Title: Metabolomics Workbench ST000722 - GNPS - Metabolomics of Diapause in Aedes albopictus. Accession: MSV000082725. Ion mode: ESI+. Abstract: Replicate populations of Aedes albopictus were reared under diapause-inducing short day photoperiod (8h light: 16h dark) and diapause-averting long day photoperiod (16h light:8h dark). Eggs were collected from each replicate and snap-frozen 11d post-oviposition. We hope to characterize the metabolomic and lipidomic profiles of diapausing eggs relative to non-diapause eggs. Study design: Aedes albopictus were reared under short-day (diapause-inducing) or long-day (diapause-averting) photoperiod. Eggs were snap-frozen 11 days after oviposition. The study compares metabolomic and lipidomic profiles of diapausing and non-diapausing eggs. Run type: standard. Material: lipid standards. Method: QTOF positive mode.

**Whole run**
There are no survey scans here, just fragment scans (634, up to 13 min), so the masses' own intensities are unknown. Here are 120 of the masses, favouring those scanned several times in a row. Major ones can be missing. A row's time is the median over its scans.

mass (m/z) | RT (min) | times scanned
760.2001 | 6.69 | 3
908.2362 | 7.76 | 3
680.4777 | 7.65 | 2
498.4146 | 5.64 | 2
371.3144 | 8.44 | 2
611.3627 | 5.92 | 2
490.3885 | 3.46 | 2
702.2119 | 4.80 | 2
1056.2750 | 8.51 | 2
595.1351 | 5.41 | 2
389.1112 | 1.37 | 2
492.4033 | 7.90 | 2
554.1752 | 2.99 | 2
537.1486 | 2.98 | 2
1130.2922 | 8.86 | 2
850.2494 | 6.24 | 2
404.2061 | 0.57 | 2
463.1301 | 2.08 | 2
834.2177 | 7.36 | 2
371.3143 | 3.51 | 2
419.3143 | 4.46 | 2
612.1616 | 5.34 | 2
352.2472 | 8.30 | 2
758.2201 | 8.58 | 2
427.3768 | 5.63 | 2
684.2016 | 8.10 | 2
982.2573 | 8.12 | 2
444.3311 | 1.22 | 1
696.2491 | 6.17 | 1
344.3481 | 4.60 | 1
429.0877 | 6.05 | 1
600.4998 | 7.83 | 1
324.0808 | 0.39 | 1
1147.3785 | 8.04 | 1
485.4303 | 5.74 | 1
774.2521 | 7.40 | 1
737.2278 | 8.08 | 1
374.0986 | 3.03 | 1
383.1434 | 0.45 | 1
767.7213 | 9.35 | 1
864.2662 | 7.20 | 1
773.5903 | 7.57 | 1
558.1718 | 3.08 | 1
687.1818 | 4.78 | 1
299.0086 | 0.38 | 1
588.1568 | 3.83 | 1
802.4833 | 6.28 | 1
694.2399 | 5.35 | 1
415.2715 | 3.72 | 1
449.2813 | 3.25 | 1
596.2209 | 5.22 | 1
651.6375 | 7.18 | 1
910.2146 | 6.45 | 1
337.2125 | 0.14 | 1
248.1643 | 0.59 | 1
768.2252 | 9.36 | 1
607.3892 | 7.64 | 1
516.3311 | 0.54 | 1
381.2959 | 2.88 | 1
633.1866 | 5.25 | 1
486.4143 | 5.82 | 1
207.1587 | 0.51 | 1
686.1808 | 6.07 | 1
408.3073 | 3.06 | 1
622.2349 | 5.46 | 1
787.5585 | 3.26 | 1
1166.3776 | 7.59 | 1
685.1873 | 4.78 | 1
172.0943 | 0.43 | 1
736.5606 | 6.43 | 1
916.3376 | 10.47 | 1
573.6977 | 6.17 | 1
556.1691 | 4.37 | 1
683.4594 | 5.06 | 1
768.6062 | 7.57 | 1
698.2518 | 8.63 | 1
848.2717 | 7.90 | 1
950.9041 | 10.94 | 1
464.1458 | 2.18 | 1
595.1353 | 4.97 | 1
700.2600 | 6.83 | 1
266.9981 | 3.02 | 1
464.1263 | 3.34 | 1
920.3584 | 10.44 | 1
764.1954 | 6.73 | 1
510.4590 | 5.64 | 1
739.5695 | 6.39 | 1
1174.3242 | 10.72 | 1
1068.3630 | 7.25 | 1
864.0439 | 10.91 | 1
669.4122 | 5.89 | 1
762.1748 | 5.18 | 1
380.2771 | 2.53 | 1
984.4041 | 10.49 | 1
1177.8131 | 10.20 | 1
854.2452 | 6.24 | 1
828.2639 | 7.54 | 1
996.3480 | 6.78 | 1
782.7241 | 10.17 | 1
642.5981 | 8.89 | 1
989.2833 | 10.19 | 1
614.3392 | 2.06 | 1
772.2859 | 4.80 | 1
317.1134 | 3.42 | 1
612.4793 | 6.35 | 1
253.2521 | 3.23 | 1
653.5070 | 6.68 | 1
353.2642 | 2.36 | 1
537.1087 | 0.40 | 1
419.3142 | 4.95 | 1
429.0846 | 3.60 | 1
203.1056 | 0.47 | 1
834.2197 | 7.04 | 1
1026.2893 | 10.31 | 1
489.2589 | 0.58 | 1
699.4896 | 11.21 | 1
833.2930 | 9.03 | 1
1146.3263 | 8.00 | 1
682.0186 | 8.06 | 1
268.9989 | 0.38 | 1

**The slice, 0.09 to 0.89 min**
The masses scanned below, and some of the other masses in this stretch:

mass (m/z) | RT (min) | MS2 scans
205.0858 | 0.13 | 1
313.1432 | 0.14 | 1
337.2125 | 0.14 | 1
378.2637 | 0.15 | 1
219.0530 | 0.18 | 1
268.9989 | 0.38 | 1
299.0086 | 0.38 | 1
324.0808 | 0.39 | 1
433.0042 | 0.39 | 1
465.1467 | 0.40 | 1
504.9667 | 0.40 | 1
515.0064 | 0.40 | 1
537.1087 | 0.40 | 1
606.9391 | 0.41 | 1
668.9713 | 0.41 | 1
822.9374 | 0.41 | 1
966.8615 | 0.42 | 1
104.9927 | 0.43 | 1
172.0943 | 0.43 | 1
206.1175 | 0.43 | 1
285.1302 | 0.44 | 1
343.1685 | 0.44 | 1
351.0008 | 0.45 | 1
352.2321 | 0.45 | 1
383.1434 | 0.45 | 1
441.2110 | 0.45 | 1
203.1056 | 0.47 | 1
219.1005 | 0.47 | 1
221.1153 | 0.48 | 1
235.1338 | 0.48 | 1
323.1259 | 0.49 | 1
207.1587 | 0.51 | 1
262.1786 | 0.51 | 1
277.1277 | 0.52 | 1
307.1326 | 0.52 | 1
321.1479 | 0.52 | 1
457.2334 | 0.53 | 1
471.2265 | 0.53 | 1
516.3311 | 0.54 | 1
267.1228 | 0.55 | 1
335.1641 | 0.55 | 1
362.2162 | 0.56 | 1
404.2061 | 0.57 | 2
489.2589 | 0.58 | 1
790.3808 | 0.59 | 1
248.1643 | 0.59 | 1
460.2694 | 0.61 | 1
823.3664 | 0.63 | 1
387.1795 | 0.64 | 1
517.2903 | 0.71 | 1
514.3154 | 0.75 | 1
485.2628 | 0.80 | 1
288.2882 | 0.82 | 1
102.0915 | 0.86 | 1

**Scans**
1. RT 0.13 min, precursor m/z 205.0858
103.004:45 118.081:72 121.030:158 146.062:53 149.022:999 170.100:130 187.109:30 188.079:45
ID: Ion formula probably C12H13O3+. Possibly formed in the source. Confidence 0.77.
Peak formulas, by exact mass:
  149.022 C8H5O3+

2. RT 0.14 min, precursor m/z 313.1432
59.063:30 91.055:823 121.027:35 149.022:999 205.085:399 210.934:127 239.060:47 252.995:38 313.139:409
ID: Likely Benzyl butyl phthalate, CCCCOC(=O)c1ccccc1C(=O)OCc1ccccc1 or a close isomer (C19H20O4, [M+H]+). Confidence 0.81. Class: Benzene and substituted derivatives.
Peak formulas, by exact mass:
  91.055 C7H7+
  149.022 C8H5O3+
  205.085 C12H13O3+
Candidates for C19H20O4 [M+H]+, with the chance of each:
  Benzyl butyl phthalate, CCCCOC(=O)c1ccccc1C(=O)OCc1ccccc1: 45%
  not listed: 55%

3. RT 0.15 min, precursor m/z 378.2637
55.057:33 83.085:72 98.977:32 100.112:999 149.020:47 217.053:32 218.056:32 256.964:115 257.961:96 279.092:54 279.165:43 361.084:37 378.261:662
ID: C22H36NO4+; most likely C22H35NO4 as [M+H]+. No structure assigned. Confidence 0.85. Class: Benzene and substituted derivatives. This scan alone may not settle the call.
Peak formulas, by exact mass:
  83.085 C6H11+
  100.112 C6H14N+
  378.261 C22H36NO4+ (precursor)

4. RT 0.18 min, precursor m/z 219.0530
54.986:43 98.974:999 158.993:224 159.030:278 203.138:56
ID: Reads as metal adduct ion. Confidence 0.60.

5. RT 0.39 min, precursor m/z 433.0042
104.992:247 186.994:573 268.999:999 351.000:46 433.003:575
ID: Reads as salt cluster ion (C10H15O10Na6+). Confidence 0.83.

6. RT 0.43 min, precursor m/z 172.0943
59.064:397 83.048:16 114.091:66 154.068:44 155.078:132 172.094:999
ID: Ion formula probably C6H15NNaO3+. Another ion of the same compound would help confirm this.

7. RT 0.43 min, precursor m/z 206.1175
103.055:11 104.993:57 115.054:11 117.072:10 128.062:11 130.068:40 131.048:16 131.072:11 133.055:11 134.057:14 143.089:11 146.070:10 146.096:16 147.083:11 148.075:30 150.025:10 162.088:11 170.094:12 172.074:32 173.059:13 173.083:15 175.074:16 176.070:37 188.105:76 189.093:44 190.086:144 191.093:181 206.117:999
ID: C12H16NO2+; most likely C12H15NO2 as [M+H]+. No structure assigned. Confidence 0.71.
Peak formulas, by exact mass:
  103.055 C8H7+
  115.054 C9H7+
  131.048 C9H7O+
  146.096 C10H12N+
  148.075 C9H10NO+
  172.074 C11H10NO+
  175.074 C11H11O2+
  176.070 C10H10NO2+
  190.086 C11H12NO2+
  191.093 C11H13NO2+•
  206.117 C12H16NO2+ (precursor)

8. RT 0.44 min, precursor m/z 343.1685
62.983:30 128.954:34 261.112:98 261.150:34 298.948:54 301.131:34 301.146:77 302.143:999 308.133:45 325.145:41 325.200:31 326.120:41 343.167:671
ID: Tentative formulas, best first: C16H27N2O4S+, score 0.17. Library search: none.

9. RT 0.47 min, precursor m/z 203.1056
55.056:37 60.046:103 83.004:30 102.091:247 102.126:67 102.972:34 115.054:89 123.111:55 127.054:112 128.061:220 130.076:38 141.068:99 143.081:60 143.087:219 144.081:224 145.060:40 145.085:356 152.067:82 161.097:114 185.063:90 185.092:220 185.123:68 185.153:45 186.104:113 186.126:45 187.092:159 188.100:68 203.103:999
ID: Fragments with one fitting formula: 144.081 C10H10N+, 127.054 C10H7+, 115.054 C9H7+. No formula scored well. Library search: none.

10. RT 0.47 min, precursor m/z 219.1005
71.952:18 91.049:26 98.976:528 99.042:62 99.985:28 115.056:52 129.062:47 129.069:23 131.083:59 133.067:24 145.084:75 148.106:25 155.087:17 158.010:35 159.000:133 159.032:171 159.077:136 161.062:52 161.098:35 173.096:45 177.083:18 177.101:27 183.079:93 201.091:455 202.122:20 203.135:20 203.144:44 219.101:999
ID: Losses from the precursor: H2O to 201.091, 2 H2O to 183.079. No formula scored well. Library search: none.

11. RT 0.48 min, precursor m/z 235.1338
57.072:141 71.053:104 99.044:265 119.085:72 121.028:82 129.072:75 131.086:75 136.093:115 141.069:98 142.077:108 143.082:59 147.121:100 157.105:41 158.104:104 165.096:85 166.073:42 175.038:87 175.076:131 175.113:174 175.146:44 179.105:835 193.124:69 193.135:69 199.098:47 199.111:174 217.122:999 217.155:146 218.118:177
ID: Ion formula probably C14H19O3+. Confidence 0.56.
Peak formulas, by exact mass:
  99.044 C5H7O2+
  119.085 C9H11+
  121.028 C7H5O2+
  131.086 C10H11+
  141.069 C11H9+
  142.077 C11H10+•
  175.076 C11H11O2+
  179.105 C11H15O2+
  199.111 C14H15O+
  217.122 C14H17O2+

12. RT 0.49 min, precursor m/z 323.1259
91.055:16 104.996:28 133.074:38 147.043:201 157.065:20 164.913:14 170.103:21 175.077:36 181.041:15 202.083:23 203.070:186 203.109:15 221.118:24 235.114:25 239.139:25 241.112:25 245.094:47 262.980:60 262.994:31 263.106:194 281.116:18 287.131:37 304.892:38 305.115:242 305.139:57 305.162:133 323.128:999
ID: Losses from the precursor: H2O to 305.115, C2H4O2 to 263.106. Fragments with one fitting formula: 91.055 C7H7+. No formula scored well. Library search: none.

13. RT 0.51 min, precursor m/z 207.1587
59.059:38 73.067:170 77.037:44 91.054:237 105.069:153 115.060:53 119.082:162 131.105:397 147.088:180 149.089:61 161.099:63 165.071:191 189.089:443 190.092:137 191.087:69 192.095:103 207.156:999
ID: Ion formula probably C10H23O4+. This spectrum alone may not be enough to confirm it.

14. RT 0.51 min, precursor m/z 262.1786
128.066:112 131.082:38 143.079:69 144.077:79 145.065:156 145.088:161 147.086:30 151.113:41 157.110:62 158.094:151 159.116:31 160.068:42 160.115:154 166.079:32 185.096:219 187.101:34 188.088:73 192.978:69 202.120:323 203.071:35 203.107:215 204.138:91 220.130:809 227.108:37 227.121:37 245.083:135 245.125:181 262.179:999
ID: Ion formula probably C16H24NO2+.

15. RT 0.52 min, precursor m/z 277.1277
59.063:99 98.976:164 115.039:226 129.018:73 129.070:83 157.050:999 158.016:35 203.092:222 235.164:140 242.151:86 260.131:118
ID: [M+H]+ of C12H20O7; best candidate, uncertain: Triethyl citrate, CCOC(=O)CC(O)(CC(=O)OCC)C(=O)OCC. Confidence 0.69. Class: Carboxylic acids and derivatives.
Peak formulas, by exact mass:
  115.039 C5H7O3+
  129.018 C5H5O4+
  129.070 C10H9+
  157.050 C7H9O4+
  203.092 C9H15O5+
Candidates for C12H20O7 [M+H]+, with the chance of each:
  Triethyl citrate, CCOC(=O)CC(O)(CC(=O)OCC)C(=O)OCC: 69%
  CCOC(=O)C1OC(C)(OCC)OC1C(=O)OCC: 5%
  diethyl 3-hydroxy-3-(2-methoxyacetyl)pentanedioate, CCOC(=O)CC(O)(CC(=O)OCC)C(=O)COC: 4%
  not listed: 22%

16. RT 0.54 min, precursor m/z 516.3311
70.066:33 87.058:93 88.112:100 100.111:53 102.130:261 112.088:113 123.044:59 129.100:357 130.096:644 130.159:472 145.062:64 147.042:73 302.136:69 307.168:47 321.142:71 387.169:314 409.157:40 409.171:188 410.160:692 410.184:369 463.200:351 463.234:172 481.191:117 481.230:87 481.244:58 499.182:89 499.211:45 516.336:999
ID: Fragments with one fitting formula: 130.159 C8H20N+, 130.096 C5H12N3O+, 123.044 C7H7O2+, 100.111 C6H14N+, 88.112 C5H14N+. No formula scored well. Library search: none.

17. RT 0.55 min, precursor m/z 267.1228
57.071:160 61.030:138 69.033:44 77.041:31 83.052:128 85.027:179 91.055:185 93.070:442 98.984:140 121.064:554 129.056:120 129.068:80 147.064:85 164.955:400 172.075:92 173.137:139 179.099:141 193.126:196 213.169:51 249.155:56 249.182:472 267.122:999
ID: Fragments with one fitting formula: 93.070 C7H9+, 91.055 C7H7+, 57.071 C4H9+. Often a marker: 91.055 (benzyl or tropylium); isomers are possible. No formula scored well. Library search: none.

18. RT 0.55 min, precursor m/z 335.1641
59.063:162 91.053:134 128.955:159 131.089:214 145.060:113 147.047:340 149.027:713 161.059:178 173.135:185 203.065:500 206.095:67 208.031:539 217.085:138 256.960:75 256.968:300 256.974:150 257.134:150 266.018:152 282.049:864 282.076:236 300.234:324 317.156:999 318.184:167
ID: Fragments with one fitting formula: 145.060 C5H9N2O3+, 91.053 C7H7+. No formula scored well. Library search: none.

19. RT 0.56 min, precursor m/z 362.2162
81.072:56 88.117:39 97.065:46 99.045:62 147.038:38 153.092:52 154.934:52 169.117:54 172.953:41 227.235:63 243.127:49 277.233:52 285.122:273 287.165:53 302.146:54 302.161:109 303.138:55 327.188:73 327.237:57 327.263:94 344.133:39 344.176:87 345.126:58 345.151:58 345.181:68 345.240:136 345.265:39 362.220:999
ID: Fragments with one fitting formula: 99.045 C5H7O2+, 97.065 C6H9O+. No formula scored well. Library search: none.

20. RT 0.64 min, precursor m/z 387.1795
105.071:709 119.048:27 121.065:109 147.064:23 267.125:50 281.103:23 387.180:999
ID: C22H27O6+; most likely C22H26O6 as [M+H]+. No structure assigned. Confidence 0.90.
Peak formulas, by exact mass:
  105.071 C8H9+
  121.065 C8H9O+
  387.180 C22H27O6+ (precursor)
Candidates for C22H26O6 [M+H]+, with the chance of each:
  Cc1ccc(C2OC3COC(c4ccc(C)cc4)OC3C(C(O)CO)O2)cc1: 51%
  Cc1ccc(C2OCC(C3OC(c4ccc(C)cc4)OC3C(O)CO)O2)cc1: 5%
  Cc1ccc(C2OCC(C(O)C(O)C3COC(c4ccc(C)cc4)O3)O2)cc1: 4%
  not listed: 40%

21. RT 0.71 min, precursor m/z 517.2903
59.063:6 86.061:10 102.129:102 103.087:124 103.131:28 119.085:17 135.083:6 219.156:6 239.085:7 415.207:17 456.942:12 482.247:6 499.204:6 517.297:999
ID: Fragments with one fitting formula: 119.085 C9H11+, 103.087 C4H11N2O+, 102.129 C6H16N+, 86.061 C4H8NO+. No formula scored well. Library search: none.

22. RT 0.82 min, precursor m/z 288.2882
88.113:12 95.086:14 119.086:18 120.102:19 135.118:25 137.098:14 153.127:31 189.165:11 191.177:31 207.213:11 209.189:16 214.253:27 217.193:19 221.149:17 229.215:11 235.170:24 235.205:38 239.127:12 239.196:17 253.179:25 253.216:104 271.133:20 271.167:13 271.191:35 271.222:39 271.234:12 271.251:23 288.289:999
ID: Losses from the precursor: C3H9N to 229.215. Fragments with one fitting formula: 120.102 C5H14NO2+, 88.113 C5H14N+. No formula scored well. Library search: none.

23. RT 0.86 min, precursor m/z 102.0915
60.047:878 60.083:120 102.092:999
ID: Ion formula probably C5H12NO+.

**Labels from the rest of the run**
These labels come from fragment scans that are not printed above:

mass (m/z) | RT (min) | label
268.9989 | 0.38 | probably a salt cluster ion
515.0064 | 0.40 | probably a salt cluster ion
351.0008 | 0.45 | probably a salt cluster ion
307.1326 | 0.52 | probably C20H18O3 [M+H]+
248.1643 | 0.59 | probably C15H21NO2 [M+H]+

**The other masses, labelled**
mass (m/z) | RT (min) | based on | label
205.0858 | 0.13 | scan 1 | tentatively C12H13O3+
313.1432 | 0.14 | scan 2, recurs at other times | likely Benzyl butyl phthalate or an isomer, C19H20O4 [M+H]+, usually a lab contaminant (perhaps background, or a peak's tail)
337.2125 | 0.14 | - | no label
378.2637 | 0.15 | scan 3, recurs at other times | probably C22H35NO4 [M+H]+ (perhaps background, or a peak's tail)
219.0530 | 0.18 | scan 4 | probably a metal adduct ion
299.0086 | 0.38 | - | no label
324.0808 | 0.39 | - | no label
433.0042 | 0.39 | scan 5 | probably a salt cluster ion
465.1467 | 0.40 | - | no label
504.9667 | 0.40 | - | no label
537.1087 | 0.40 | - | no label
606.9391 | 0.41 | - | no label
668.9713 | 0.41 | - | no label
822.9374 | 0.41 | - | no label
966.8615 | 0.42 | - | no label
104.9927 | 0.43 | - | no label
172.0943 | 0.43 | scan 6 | tentatively C6H15NNaO3+
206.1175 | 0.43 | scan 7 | probably C12H15NO2 [M+H]+
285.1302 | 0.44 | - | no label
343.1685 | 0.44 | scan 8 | no label
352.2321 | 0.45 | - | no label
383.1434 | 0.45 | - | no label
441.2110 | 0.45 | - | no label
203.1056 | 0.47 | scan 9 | no label
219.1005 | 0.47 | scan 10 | no label
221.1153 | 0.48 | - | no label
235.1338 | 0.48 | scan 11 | tentatively C14H19O3+
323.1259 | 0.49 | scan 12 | no label
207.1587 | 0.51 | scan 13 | tentatively C10H23O4+
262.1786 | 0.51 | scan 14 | tentatively C16H24NO2+
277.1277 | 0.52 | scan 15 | tentatively Triethyl citrate, C12H20O7 [M+H]+, usually a lab contaminant
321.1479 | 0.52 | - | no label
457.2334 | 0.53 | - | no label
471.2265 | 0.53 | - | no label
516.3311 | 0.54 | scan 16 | no label
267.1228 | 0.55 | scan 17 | no label
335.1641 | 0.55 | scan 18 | no label
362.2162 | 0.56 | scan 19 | no label
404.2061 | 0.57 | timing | probably [M+NH4]+ of the molecule that gives 387.1795 (C22H26O6)
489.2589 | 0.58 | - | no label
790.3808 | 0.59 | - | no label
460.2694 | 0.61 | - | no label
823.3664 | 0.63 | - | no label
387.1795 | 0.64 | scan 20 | probably C22H26O6 [M+H]+
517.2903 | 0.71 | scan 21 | no label
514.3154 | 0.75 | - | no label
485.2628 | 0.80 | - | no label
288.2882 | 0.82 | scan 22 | no label
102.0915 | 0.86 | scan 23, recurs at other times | tentatively C5H12NO+ (perhaps background, or a peak's tail)

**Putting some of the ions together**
- At 0.64 min, 2 masses probably come from one molecule, C22H26O6: 387.1795 [M+H]+ and 404.2061 [M+NH4]+.